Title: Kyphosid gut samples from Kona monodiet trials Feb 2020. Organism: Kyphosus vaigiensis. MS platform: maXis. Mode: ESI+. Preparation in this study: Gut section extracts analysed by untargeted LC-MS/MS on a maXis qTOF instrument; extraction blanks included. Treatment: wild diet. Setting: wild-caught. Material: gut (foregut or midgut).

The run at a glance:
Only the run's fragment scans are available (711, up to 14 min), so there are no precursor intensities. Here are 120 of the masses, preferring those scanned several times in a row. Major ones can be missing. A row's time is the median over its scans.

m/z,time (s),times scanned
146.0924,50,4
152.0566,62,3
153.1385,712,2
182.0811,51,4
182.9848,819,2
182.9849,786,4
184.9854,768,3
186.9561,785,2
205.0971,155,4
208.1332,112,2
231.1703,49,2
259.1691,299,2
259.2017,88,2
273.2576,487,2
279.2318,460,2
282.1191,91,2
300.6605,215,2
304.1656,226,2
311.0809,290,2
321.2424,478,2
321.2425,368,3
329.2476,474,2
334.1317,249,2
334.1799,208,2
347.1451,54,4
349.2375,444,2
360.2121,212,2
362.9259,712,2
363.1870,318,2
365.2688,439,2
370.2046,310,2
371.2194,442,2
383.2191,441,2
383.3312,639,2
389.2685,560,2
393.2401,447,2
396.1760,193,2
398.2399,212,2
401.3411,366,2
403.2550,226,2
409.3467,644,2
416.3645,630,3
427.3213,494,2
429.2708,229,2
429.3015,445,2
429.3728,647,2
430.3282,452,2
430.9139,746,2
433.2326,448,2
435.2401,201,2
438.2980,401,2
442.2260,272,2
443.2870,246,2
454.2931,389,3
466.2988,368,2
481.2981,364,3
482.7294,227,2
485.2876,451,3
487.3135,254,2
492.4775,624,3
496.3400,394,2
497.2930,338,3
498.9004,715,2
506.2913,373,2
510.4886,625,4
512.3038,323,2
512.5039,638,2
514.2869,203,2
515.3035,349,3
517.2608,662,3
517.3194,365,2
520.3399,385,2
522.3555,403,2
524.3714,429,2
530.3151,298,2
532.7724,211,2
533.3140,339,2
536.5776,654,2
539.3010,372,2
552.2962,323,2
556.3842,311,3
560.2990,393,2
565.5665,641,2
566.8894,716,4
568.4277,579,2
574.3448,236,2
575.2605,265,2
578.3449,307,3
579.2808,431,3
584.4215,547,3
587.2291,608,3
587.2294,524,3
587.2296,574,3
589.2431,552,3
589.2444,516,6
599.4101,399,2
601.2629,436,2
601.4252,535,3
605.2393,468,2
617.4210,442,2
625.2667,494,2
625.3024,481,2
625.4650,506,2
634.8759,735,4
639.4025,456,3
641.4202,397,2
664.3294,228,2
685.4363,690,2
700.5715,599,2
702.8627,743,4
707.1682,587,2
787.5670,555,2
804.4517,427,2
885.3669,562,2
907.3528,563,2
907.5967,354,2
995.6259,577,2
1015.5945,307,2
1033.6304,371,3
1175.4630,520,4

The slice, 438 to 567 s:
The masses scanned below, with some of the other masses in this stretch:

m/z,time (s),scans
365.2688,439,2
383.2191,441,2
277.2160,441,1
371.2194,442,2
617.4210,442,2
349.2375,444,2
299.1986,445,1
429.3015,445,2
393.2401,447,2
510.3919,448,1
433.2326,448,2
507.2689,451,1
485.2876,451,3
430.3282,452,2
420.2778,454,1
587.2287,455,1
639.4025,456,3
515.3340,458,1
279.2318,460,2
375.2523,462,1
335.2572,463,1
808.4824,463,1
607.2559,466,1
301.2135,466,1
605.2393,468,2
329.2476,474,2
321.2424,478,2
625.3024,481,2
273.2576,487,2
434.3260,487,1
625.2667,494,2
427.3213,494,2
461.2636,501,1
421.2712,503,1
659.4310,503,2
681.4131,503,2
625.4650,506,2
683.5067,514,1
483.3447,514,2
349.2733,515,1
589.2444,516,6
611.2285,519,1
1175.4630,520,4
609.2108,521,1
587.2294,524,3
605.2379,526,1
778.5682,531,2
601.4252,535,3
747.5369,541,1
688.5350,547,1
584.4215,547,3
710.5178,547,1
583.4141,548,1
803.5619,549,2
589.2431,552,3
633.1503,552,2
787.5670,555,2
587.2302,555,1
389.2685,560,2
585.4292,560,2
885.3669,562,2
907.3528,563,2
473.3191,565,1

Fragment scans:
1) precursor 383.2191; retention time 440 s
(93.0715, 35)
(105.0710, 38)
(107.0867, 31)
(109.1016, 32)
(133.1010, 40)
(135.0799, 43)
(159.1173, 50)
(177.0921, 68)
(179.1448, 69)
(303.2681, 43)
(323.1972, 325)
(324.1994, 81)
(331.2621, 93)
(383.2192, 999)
Ion formula C22H32NaO4+; adduct and structure open. A better scan would help confirm this.

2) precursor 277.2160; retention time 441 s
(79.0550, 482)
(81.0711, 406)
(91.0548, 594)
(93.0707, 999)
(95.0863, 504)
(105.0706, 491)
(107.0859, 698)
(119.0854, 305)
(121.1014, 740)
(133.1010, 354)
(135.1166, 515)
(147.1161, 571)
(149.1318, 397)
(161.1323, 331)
Ion formula C18H29O2+; adduct and structure open. Confidence 1.00.
Fragment ions:
- 161.1323: C12H17+ loss of C6H12O2
- 149.1318: C11H17+ loss of C7H12O2
- 147.1161: C11H15+ loss of C7H14O2
- 135.1166: C10H15+ loss of C8H14O2
- 133.1010: C10H13+ loss of C8H16O2
- 121.1014: C9H13+ loss of C9H16O2
- 119.0854: C9H11+ loss of C9H18O2
- 107.0859: C8H11+ loss of C10H18O2
- 105.0706: C8H9+ loss of C10H20O2
- 95.0863: C7H11+ loss of C11H18O2
- 93.0707: C7H9+ loss of C11H20O2
- 91.0548: C7H7+ loss of C11H22O2
- 79.0550: C6H7+ loss of C12H22O2

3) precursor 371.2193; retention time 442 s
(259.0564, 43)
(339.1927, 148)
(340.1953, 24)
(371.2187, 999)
Ion C21H32NaO4+, likely [M+Na]+ of C21H32O4; structure open. Confidence 0.95.
Fragment ions:
- 371.2187: C21H32NaO4+ (precursor)
- 339.1927: C20H28NaO3+ loss of CH4O

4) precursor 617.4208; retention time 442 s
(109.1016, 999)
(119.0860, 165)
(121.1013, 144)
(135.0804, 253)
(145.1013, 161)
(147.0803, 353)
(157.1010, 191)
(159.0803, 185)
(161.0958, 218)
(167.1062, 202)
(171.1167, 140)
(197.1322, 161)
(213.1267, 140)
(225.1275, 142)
Ion C40H57O5+, likely [M+H]+ of C40H56O5; structure open. Confidence 0.94.
Fragment ions:
- 225.1275: C16H17O+
- 213.1267: C15H17O+
- 197.1322: C15H17+
- 171.1167: C13H15+
- 167.1062: C10H15O2+
- 161.0958: C11H13O+
- 159.0803: C11H11O+
- 157.1010: C12H13+
- 147.0803: C10H11O+
- 145.1013: C11H13+
- 135.0804: C9H11O+
- 121.1013: C9H13+
- 119.0860: C9H11+
- 109.1016: C8H13+
Ranked candidates for C40H56O5 [M+H]+:
- 0.44 Fucoxanthinol, CC(C=C=C1C(C)(C)CC(O)CC1(C)O)=CC=CC(C)=CC=CC=C(C)C=CC=C(C)C(=O)CC12OC1(C)CC(O)CC2(C)C
- 0.05 Allenicmytiloxanthin, CC(C=C=C1C(C)(C)CC(O)CC1(C)O)=CC=CC(C)=CC=CC=C(C)C=CC=C(C)C(O)=CC(=O)C1(C)CC(O)CC1(C)C
- 0.05 CC(C=CC=C(C)C=CC12OC1(C)CC(O)CC2(C)C)=CC=CC=C(C)C=CC=C(C=C=C1C(C)(C)CC(O)CC1(C)O)CO
- 0.46 other

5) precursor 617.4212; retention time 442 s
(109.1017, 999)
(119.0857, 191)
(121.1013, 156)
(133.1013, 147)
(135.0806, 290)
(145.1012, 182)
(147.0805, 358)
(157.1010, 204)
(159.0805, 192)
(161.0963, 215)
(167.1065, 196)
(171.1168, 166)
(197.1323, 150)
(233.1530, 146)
Ion formula C40H57O5+; adduct and structure open. Confidence 0.99. Likely class: Prenol lipids.
Fragment ions:
- 233.1530: C15H21O2+
- 197.1323: C15H17+
- 171.1168: C13H15+
- 167.1065: C10H15O2+
- 161.0963: C11H13O+
- 159.0805: C11H11O+
- 157.1010: C12H13+
- 147.0805: C10H11O+
- 145.1012: C11H13+
- 135.0806: C9H11O+
- 133.1013: C10H13+
- 121.1013: C9H13+
- 119.0857: C9H11+
- 109.1017: C8H13+

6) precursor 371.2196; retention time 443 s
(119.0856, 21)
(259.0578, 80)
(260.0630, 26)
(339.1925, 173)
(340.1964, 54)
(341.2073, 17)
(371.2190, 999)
Ion C21H32NaO4+, likely [M+Na]+ of C21H32O4; structure open. Confidence 0.95.
Fragment ions:
- 371.2190: C21H32NaO4+ (precursor)
- 339.1925: C20H28NaO3+ loss of CH4O
- 119.0856: C9H11+

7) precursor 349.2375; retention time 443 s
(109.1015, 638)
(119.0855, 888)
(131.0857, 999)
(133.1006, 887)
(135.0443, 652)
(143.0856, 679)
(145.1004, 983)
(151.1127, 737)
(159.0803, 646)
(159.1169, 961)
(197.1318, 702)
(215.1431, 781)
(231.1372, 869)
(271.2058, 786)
Appears at about the same time as scan 3, and the two masses fit one molecule, C21H32O4, as [M+Na]+ there and [M+H]+ here. The ion is then C21H33O4+.
Fragment ions:
- 271.2058: C19H27O+ loss of C2H6O3
- 231.1372: C15H19O2+ loss of C6H14O2
- 215.1431: C15H19O+ loss of C6H14O3
- 159.1169: C12H15+ loss of C9H18O4
- 159.0803: C11H11O+ loss of C10H22O3
- 151.1127: C10H15O+ loss of C11H18O3
- 145.1004: C11H13+
- 143.0856: C11H11+
- 135.0443: C8H7O2+
- 133.1006: C10H13+
- 131.0857: C10H11+
- 119.0855: C9H11+
- 109.1015: C8H13+

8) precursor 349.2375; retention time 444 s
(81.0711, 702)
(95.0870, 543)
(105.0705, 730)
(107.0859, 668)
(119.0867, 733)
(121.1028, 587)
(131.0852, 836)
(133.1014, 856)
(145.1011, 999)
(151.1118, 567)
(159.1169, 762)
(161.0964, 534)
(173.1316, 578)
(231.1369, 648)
Elutes with scan 3, and together they fit one molecule, C21H32O4, as [M+Na]+ there and [M+H]+ here. So this ion is probably C21H33O4+.
Fragment ions:
- 161.0964: C11H13O+ loss of C10H20O3
- 159.1169: C12H15+ loss of C9H18O4
- 151.1118: C10H15O+ loss of C11H18O3
- 145.1011: C11H13+
- 133.1014: C10H13+
- 131.0852: C10H11+
- 107.0859: C8H11+
- 105.0705: C8H9+

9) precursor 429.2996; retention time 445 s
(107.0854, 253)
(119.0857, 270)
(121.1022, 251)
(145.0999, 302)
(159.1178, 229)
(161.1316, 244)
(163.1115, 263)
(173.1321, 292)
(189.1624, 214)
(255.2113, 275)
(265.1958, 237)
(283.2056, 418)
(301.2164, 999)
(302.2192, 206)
Small ions: 173.1321 C13H17+, 163.1115 C11H15O+, 119.0857 C9H11+, 107.0854 C8H11+. No confident formula. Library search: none.

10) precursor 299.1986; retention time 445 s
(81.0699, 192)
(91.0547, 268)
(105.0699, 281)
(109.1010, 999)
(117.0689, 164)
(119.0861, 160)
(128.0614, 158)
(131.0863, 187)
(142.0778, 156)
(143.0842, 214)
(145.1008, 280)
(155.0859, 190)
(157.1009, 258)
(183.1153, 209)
Ion formula C18H28NaO2+; adduct and structure open. This ion alone may not settle the call. Confidence 0.96.
Fragment ions:
- 157.1009: C12H13+
- 155.0859: C12H11+
- 145.1008: C11H13+ loss of C7H15NaO2
- 142.0778: C11H10+•
- 131.0863: C10H11+ loss of C8H17NaO2
- 128.0614: C10H8+•
- 119.0861: C9H11+ loss of C9H17NaO2
- 109.1010: C8H13+ loss of C10H15NaO2
- 105.0699: C8H9+ loss of C10H19NaO2
- 91.0547: C7H7+
- 81.0699: C6H9+

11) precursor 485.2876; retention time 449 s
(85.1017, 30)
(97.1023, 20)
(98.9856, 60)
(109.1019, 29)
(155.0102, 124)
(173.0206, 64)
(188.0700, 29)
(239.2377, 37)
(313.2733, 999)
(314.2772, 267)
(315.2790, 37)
C22H45O9P, seen as [M+H]+: LPG 16:0. Compound class: lysophosphatidylglycerol.
Fragment ions:
- 313.2733: C19H37O3+ loss of C3H9O6P
- 239.2377: C16H31O+
- 173.0206: C3H10O6P+
- 155.0102: C3H8O5P+
- 109.1019: C8H13+

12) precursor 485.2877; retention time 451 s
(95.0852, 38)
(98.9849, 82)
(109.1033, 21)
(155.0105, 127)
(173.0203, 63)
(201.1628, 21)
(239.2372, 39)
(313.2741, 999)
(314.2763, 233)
C22H45O9P, seen as [M+H]+: LPG 16:0.
Fragment ions:
- 313.2741: C19H37O3+ loss of C3H9O6P
- 239.2372: C16H31O+
- 173.0203: C3H10O6P+
- 155.0105: C3H8O5P+

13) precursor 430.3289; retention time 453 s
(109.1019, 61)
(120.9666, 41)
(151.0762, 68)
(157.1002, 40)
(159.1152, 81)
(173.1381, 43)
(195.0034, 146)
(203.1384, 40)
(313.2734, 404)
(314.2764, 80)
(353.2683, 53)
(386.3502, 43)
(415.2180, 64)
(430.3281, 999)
Ion C25H45NNaO3+, likely [M+Na]+ of C25H45NO3; structure open. This ion alone may not settle the call. Confidence 0.72.
Fragment ions:
- 430.3281: C25H45NNaO3+ (precursor)
- 313.2734: C19H37O3+ loss of C6H8NNa
- 151.0762: C9H11O2+
- 109.1019: C8H13+

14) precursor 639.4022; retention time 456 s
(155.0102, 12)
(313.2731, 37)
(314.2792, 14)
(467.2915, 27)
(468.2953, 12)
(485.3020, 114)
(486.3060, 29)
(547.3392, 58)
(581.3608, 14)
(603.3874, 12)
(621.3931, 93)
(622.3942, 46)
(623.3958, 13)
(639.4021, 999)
Ion C40H56NaO5+, likely [M+Na]+ of C40H56O5; structure open. Confidence 0.96. Likely class: Prenol lipids.
Fragment ions:
- 639.4021: C40H56NaO5+ (precursor)
- 621.3931: C40H54NaO4+ loss of H2O
- 581.3608: C37H50NaO4+ loss of C3H6O
- 547.3392: C33H48NaO5+ loss of C7H8
- 485.3020: C31H42NaO3+ loss of C9H14O2
- 467.2915: C31H40NaO2+ loss of C9H16O3
- 313.2731: C19H37O3+
Ranked candidates for C40H56O5 [M+Na]+:
- 0.29 Fucoxanthinol, CC(C=C=C1C(C)(C)CC(O)CC1(C)O)=CC=CC(C)=CC=CC=C(C)C=CC=C(C)C(=O)CC12OC1(C)CC(O)CC2(C)C
- 0.03 Allenicmytiloxanthin, CC(C=C=C1C(C)(C)CC(O)CC1(C)O)=CC=CC(C)=CC=CC=C(C)C=CC=C(C)C(O)=CC(=O)C1(C)CC(O)CC1(C)C
- 0.68 other

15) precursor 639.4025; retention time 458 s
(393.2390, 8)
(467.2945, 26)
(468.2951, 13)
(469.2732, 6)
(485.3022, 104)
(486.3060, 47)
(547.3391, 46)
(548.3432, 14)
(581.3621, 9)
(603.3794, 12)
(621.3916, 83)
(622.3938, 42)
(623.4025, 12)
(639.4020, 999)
Ion C40H56NaO5+, likely [M+Na]+ of C40H56O5; structure open. Confidence 0.99. Likely class: Prenol lipids.
Fragment ions:
- 639.4020: C40H56NaO5+ (precursor)
- 621.3916: C40H54NaO4+ loss of H2O
- 547.3391: C33H48NaO5+ loss of C7H8
- 485.3022: C31H42NaO3+ loss of C9H14O2
- 467.2945: C33H39O2+
Ranked candidates for C40H56O5 [M+Na]+:
- 0.29 Fucoxanthinol, CC(C=C=C1C(C)(C)CC(O)CC1(C)O)=CC=CC(C)=CC=CC=C(C)C=CC=C(C)C(=O)CC12OC1(C)CC(O)CC2(C)C
- 0.03 Allenicmytiloxanthin, CC(C=C=C1C(C)(C)CC(O)CC1(C)O)=CC=CC(C)=CC=CC=C(C)C=CC=C(C)C(O)=CC(=O)C1(C)CC(O)CC1(C)C
- 0.68 other

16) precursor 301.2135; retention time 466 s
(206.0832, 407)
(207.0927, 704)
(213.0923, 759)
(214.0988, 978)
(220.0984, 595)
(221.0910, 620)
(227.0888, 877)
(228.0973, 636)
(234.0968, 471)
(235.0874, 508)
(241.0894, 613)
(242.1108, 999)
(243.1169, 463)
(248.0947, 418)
Ion formula C18H30NaO2+; adduct and structure open. This ion alone may not settle the call. Much of the strong signal is not assigned to this ion.

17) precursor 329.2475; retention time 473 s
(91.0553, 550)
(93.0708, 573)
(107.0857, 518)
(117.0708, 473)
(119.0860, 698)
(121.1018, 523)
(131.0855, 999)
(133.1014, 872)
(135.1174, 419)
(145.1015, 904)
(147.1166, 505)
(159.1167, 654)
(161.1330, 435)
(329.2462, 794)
Ion formula C22H33O2+; adduct and structure open. Confidence 1.00. Likely class: Fatty Acyls.
Fragment ions:
- 329.2462: C22H33O2+ (precursor)
- 161.1330: C12H17+ loss of C10H16O2
- 159.1167: C12H15+ loss of C10H18O2
- 147.1166: C11H15+ loss of C11H18O2
- 145.1015: C11H13+ loss of C11H20O2
- 135.1174: C10H15+ loss of C12H18O2
- 133.1014: C10H13+ loss of C12H20O2
- 131.0855: C10H11+ loss of C12H22O2
- 121.1018: C9H13+
- 119.0860: C9H11+
- 117.0708: C9H9+
- 107.0857: C8H11+
- 93.0708: C7H9+

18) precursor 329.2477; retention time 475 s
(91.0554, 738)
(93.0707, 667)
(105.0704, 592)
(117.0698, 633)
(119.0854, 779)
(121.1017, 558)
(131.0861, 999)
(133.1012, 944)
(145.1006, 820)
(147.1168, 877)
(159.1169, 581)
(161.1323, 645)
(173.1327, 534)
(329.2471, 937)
Ion formula C22H33O2+; adduct and structure open. Confidence 1.00.
Fragment ions:
- 329.2471: C22H33O2+ (precursor)
- 173.1327: C13H17+ loss of C9H16O2
- 161.1323: C12H17+ loss of C10H16O2
- 159.1169: C12H15+ loss of C10H18O2
- 147.1168: C11H15+ loss of C11H18O2
- 145.1006: C11H13+ loss of C11H20O2
- 133.1012: C10H13+ loss of C12H20O2
- 131.0861: C10H11+ loss of C12H22O2
- 121.1017: C9H13+
- 119.0854: C9H11+
- 117.0698: C9H9+
- 105.0704: C8H9+
- 93.0707: C7H9+

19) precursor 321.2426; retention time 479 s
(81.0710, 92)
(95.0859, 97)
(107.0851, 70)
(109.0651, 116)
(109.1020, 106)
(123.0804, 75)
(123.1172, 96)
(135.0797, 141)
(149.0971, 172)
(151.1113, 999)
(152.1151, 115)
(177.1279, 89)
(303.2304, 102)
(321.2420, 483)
Ion formula C20H33O3+; adduct and structure open. Confidence 1.00.
Fragment ions:
- 321.2420: C20H33O3+ (precursor)
- 177.1279: C12H17O+ loss of C8H16O2
- 151.1113: C10H15O+ loss of C10H18O2
- 149.0971: C10H13O+ loss of C10H20O2
- 135.0797: C9H11O+ loss of C11H22O2
- 123.1172: C9H15+ loss of C11H18O3
- 123.0804: C8H11O+ loss of C12H22O2
- 109.1020: C8H13+
- 109.0651: C7H9O+
- 107.0851: C8H11+
- 95.0859: C7H11+
- 81.0710: C6H9+
Ranked candidates for C20H32O3 [M+H]+:
- 0.27 12,15-Epoxy-13,14-dimethyloctadeca-12,14,16-trienoic acid, CC=Cc1oc(CCCCCCCCCCC(=O)O)c(C)c1C
- 0.07 6-Oxocativic acid, CC1=CC(=O)C2C(C)(C)CCCC2(C)C1CCC(C)CC(=O)O
- 0.66 other

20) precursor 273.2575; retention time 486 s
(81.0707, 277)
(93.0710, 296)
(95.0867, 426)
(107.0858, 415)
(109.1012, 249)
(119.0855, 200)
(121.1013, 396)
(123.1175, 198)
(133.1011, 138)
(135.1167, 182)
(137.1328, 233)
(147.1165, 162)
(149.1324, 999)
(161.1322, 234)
Ion formula C20H33+; adduct and structure open. Confidence 1.00.
Fragment ions:
- 161.1322: C12H17+ loss of C8H16
- 149.1324: C11H17+ loss of C9H16
- 147.1165: C11H15+ loss of C9H18
- 137.1328: C10H17+ loss of C10H16
- 135.1167: C10H15+ loss of C10H18
- 133.1011: C10H13+ loss of C10H20
- 123.1175: C9H15+ loss of C11H18
- 121.1013: C9H13+ loss of C11H20
- 119.0855: C9H11+ loss of C11H22
- 109.1012: C8H13+ loss of C12H20
- 107.0858: C8H11+ loss of C12H22
- 81.0707: C6H9+ loss of C14H24

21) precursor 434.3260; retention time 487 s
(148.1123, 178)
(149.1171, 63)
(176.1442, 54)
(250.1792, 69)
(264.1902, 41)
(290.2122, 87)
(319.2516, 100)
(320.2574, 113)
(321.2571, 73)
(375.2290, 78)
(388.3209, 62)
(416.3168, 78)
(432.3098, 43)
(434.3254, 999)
Ion formula C26H44NO4+; adduct and structure open. Confidence 0.93.
Fragment ions:
- 434.3254: C26H44NO4+ (precursor)
- 416.3168: C26H42NO3+ loss of H2O
- 388.3209: C25H42NO2+ loss of CH2O2
- 321.2571: C24H33+
- 319.2516: C20H33NO2+•
- 290.2122: C18H28NO2+ loss of C8H16O2
- 176.1442: C12H18N+
- 148.1123: C10H14N+

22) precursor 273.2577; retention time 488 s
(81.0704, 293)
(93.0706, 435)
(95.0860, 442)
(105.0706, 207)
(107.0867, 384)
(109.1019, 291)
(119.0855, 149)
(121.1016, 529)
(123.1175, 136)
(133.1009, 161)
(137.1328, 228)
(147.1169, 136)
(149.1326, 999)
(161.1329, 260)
Ion formula C20H33+; adduct and structure open. Confidence 1.00.
Fragment ions:
- 161.1329: C12H17+ loss of C8H16
- 149.1326: C11H17+ loss of C9H16
- 147.1169: C11H15+ loss of C9H18
- 137.1328: C10H17+ loss of C10H16
- 133.1009: C10H13+ loss of C10H20
- 123.1175: C9H15+ loss of C11H18
- 121.1016: C9H13+ loss of C11H20
- 119.0855: C9H11+ loss of C11H22
- 109.1019: C8H13+ loss of C12H20
- 105.0706: C8H9+ loss of C12H24
- 95.0860: C7H11+ loss of C13H22
- 93.0706: C7H9+ loss of C13H24
- 81.0704: C6H9+ loss of C14H24

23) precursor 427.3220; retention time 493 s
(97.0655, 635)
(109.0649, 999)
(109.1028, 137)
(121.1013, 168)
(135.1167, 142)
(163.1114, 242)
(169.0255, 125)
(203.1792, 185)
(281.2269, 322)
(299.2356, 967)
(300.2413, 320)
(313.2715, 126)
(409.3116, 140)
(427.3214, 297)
Ion C28H43O3+, likely [M+H]+ of C28H42O3; structure open. Confidence 0.90. Likely class: Steroids and steroid derivatives.
Fragment ions:
- 427.3214: C28H43O3+ (precursor)
- 409.3116: C28H41O2+ loss of H2O
- 281.2269: C21H29+ loss of C7H14O3
- 203.1792: C15H23+
- 163.1114: C11H15O+
- 135.1167: C10H15+
- 121.1013: C9H13+
- 109.0649: C7H9O+
- 97.0655: C6H9O+

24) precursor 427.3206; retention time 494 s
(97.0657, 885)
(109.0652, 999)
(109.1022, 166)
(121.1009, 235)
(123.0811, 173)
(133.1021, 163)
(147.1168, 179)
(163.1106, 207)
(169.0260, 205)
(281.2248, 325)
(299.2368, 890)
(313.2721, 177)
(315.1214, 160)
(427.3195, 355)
Small ions: 147.1168 C11H15+, 123.0811 C8H11O+, 121.1009 C9H13+, 109.0652 C7H9O+. No confident formula. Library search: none.

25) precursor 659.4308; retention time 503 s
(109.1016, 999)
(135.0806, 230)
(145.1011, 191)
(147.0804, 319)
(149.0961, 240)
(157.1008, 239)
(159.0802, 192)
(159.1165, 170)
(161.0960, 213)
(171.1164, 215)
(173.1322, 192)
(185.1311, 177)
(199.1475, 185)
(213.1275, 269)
C42H58O6, seen as [M+H]+. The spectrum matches Fucoxanthin, CC(=O)OC1CC(C)(C)C(=C=CC(C)=CC=CC(C)=CC=CC=C(C)C=CC=C(C)C(=O)CC23OC2(C)CC(O)CC3(C)C)C(C)(O)C1 (MSI level 2). (Prenol lipids).
Fragment ions:
- 213.1275: C15H17O+
- 199.1475: C15H19+
- 173.1322: C13H17+
- 171.1164: C13H15+
- 161.0960: C11H13O+
- 159.1165: C12H15+
- 159.0802: C11H11O+
- 157.1008: C12H13+
- 149.0961: C10H13O+
- 147.0804: C10H11O+
- 145.1011: C11H13+
- 135.0806: C9H11O+
- 109.1016: C8H13+

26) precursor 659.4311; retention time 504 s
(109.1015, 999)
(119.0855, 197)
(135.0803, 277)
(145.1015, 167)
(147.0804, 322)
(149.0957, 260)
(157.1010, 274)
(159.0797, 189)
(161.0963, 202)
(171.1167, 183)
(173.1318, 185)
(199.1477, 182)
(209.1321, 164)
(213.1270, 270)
Fucoxanthin, C42H58O6, [M+H]+, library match (level 2). SMILES CC(=O)OC1CC(C)(C)C(=C=CC(C)=CC=CC(C)=CC=CC=C(C)C=CC=C(C)C(=O)CC23OC2(C)CC(O)CC3(C)C)C(C)(O)C1.
Fragment ions:
- 213.1270: C15H17O+
- 209.1321: C16H17+
- 199.1477: C15H19+
- 173.1318: C13H17+
- 171.1167: C13H15+
- 161.0963: C11H13O+
- 159.0797: C11H11O+
- 157.1010: C12H13+
- 149.0957: C10H13O+
- 147.0804: C10H11O+
- 145.1015: C11H13+
- 135.0803: C9H11O+
- 119.0855: C9H11+
- 109.1015: C8H13+

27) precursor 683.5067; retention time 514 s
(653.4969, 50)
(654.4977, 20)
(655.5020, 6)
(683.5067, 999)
Ion formula probably C37H72NaO9+. Confidence 0.72.
Fragment ions:
- 683.5067: C37H72NaO9+ (precursor)
- 653.4969: C36H70NaO8+ loss of CH2O

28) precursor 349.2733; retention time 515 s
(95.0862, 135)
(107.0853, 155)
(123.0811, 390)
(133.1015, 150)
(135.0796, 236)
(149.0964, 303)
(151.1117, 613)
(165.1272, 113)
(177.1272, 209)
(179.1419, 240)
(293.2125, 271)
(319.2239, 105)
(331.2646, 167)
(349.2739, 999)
Ion formula C22H37O3+; adduct and structure open. Confidence 1.00.
Fragment ions:
- 349.2739: C22H37O3+ (precursor)
- 331.2646: C22H35O2+ loss of H2O
- 177.1272: C12H17O+ loss of C10H20O2
- 165.1272: C11H17O+ loss of C11H20O2
- 151.1117: C10H15O+ loss of C12H22O2
- 149.0964: C10H13O+
- 135.0796: C9H11O+
- 133.1015: C10H13+
- 123.0811: C8H11O+
- 107.0853: C8H11+
- 95.0862: C7H11+

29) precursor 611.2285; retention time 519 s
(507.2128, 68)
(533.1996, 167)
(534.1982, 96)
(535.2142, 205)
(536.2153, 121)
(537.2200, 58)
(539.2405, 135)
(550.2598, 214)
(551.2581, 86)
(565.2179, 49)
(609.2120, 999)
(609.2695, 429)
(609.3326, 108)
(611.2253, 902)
Ion formula probably C35H32N4NaO5+. This ion alone may not settle the call.

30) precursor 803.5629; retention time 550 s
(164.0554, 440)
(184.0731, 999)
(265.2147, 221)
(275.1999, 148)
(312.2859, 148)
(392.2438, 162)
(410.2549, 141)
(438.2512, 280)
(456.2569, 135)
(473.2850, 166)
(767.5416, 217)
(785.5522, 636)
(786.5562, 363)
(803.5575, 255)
Neutral losses: H2O to 785.5522, 2 H2O to 767.5416. No confident formula. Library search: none.

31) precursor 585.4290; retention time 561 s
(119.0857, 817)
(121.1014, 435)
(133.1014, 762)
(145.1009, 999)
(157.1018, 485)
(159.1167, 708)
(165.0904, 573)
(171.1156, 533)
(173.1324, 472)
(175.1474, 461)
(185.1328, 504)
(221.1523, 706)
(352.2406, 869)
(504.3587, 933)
Ion formula probably C40H57O3+. Confidence 0.55.
Fragment ions:
- 504.3587: C34H48O3+•
- 352.2406: C24H32O2+•
- 185.1328: C14H17+
- 175.1474: C13H19+
- 173.1324: C13H17+
- 165.0904: C10H13O2+
- 159.1167: C12H15+
- 157.1018: C12H13+
- 145.1009: C11H13+
- 133.1014: C10H13+
- 121.1014: C9H13+
- 119.0857: C9H11+
Ranked candidates for C40H56O3 [M+H]+:
- 0.14 Antheraxanthin, CC(C=CC=C(C)C=CC1=C(C)CC(O)CC1(C)C)=CC=CC=C(C)C=CC=C(C)C=CC12OC1(C)CC(O)CC2(C)C
- 0.08 capsanthin, CC(C=CC=C(C)C=CC(=O)C1(C)CC(O)CC1(C)C)=CC=CC=C(C)C=CC=C(C)C=CC1=C(C)CC(O)CC1(C)C
- 0.04 Flavoxanthin, CC(C=CC=C(C)C=CC1C(C)=CC(O)CC1(C)C)=CC=CC=C(C)C=CC=C(C)C1C=C2C(C)(C)CC(O)CC2(C)O1
- 0.74 other

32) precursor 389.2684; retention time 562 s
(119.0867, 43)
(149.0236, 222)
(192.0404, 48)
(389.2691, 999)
Ion formula probably C24H37O4+. Confidence 0.82.
Fragment ions:
- 389.2691: C24H37O4+ (precursor)
- 149.0236: C8H5O3+
Ranked candidates for C24H36O4 [M+H]+:
- 0.23 2-[(E)-hexadec-1-enoxy]carbonylbenzoic acid, CCCCCCCCCCCCCCC=COC(=O)c1ccccc1C(=O)O
- 0.10 2-[(E)-hexadec-4-enoxy]carbonylbenzoic acid, CCCCCCCCCCCC=CCCCOC(=O)c1ccccc1C(=O)O
- 0.08 2-hexadec-15-enoxycarbonylbenzoic acid, C=CCCCCCCCCCCCCCCOC(=O)c1ccccc1C(=O)O
- 0.08 2-[(E)-hexadec-10-enoxy]carbonylbenzoic acid, CCCCCC=CCCCCCCCCCOC(=O)c1ccccc1C(=O)O
- 0.05 2-[(E)-hexadec-8-enoxy]carbonylbenzoic acid, CCCCCCCC=CCCCCCCCOC(=O)c1ccccc1C(=O)O
- 0.46 other

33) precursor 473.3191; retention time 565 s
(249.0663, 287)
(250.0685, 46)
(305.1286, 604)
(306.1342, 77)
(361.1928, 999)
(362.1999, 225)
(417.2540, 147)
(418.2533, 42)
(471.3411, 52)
Ion C29H46O3P+, likely [M+H]+ of C29H45O3P; structure open. Confidence 0.94. Likely class: Benzene and substituted derivatives.
Fragment ions:
- 362.1999: C21H31O3P+•
- 361.1928: C21H30O3P+ loss of C8H16
Ranked candidates for C29H45O3P [M+H]+:
- 0.25 CC(C)(C)c1ccc(OP(C)(=O)Oc2ccc(C(C)(C)C)cc2C(C)(C)C)c(C(C)(C)C)c1
- 0.14 bis(2,4-ditert-butylphenyl) methyl phosphite, COP(Oc1ccc(C(C)(C)C)cc1C(C)(C)C)Oc1ccc(C(C)(C)C)cc1C(C)(C)C
- 0.11 Cc1cc(C(C)(C)C)c(OP(O)Oc2ccc(C(C)(C)C)cc2C(C)(C)C)c(C(C)(C)C)c1
- 0.50 other

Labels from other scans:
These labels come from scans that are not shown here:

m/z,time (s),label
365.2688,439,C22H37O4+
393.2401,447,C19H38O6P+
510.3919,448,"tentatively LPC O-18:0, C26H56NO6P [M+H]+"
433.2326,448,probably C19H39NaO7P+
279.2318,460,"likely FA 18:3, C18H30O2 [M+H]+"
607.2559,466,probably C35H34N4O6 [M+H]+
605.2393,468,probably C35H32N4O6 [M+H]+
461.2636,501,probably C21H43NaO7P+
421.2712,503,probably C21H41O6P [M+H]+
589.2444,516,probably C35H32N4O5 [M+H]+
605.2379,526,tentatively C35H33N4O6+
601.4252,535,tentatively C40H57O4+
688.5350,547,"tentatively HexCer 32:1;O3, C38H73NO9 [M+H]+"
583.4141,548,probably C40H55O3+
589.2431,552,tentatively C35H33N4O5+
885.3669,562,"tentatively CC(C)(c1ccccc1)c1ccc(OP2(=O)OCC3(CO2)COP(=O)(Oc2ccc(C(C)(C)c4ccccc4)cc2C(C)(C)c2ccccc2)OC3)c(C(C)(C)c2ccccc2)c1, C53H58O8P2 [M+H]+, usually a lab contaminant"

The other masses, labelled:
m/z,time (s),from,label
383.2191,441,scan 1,probably C22H32NaO4+
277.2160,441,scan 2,C18H29O2+
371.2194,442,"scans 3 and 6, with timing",probably [M+Na]+ of the molecule that gives 349.2375 (C21H32O4)
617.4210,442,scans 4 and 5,probably C40H56O5 [M+H]+
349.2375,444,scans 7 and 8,probably C21H32O4 [M+H]+
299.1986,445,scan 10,probably C18H28NaO2+
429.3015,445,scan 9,no label
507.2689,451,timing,probably [M+Na]+ of the molecule that gives 485.2876 (putatively LPG 16:0)
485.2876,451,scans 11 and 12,"putatively LPG 16:0, C22H45O9P [M+H]+"
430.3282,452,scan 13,probably C25H45NO3 [M+Na]+
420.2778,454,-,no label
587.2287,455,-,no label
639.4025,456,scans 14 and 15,probably C40H56O5 [M+Na]+
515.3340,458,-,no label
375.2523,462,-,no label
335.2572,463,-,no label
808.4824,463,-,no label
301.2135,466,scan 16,probably C18H30NaO2+ (the spectrum may be mixed)
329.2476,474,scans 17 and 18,C22H33O2+
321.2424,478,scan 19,C20H33O3+
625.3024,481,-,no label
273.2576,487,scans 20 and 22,C20H33+
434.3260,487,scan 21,C26H44NO4+
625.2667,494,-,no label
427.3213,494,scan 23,probably C28H42O3 [M+H]+
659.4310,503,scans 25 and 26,"putatively Fucoxanthin, C42H58O6 [M+H]+"
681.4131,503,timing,probably [M+Na]+ of the molecule that gives 659.4310 (putatively Fucoxanthin)
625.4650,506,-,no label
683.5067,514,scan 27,tentatively C37H72NaO9+
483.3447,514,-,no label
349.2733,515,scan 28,C22H37O3+
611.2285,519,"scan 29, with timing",probably [M+Na]+ of the molecule that gives 589.2444 (C35H32N4O5)
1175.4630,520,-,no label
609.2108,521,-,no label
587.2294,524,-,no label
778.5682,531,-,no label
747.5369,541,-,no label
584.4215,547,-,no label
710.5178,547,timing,probably [M+Na]+ of the molecule that gives 688.5350 (tentatively HexCer 32:1;O3)
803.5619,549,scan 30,no label
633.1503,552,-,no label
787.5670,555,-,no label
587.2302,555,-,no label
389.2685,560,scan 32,tentatively C24H37O4+
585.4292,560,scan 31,tentatively C40H57O3+
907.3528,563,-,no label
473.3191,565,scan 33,probably C29H45O3P [M+H]+

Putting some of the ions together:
- At 444 s, 2 masses probably come from one molecule, C21H32O4: 349.2375 [M+H]+ and 371.2194 [M+Na]+.
- At 451 s, 2 masses probably come from one molecule, putatively LPG 16:0 (C22H45O9P): 485.2876 [M+H]+ and 507.2689 [M+Na]+.
- At 503 s, 2 masses probably come from one molecule, putatively Fucoxanthin (C42H58O6): 659.4310 [M+H]+ and 681.4131 [M+Na]+.
- At 516 s, 2 masses probably come from one molecule, C35H32N4O5: 589.2444 [M+H]+ and 611.2285 [M+Na]+.
- At 547 s, 2 masses probably come from one molecule, tentatively HexCer 32:1;O3 (C38H73NO9): 688.5350 [M+H]+ and 710.5178 [M+Na]+.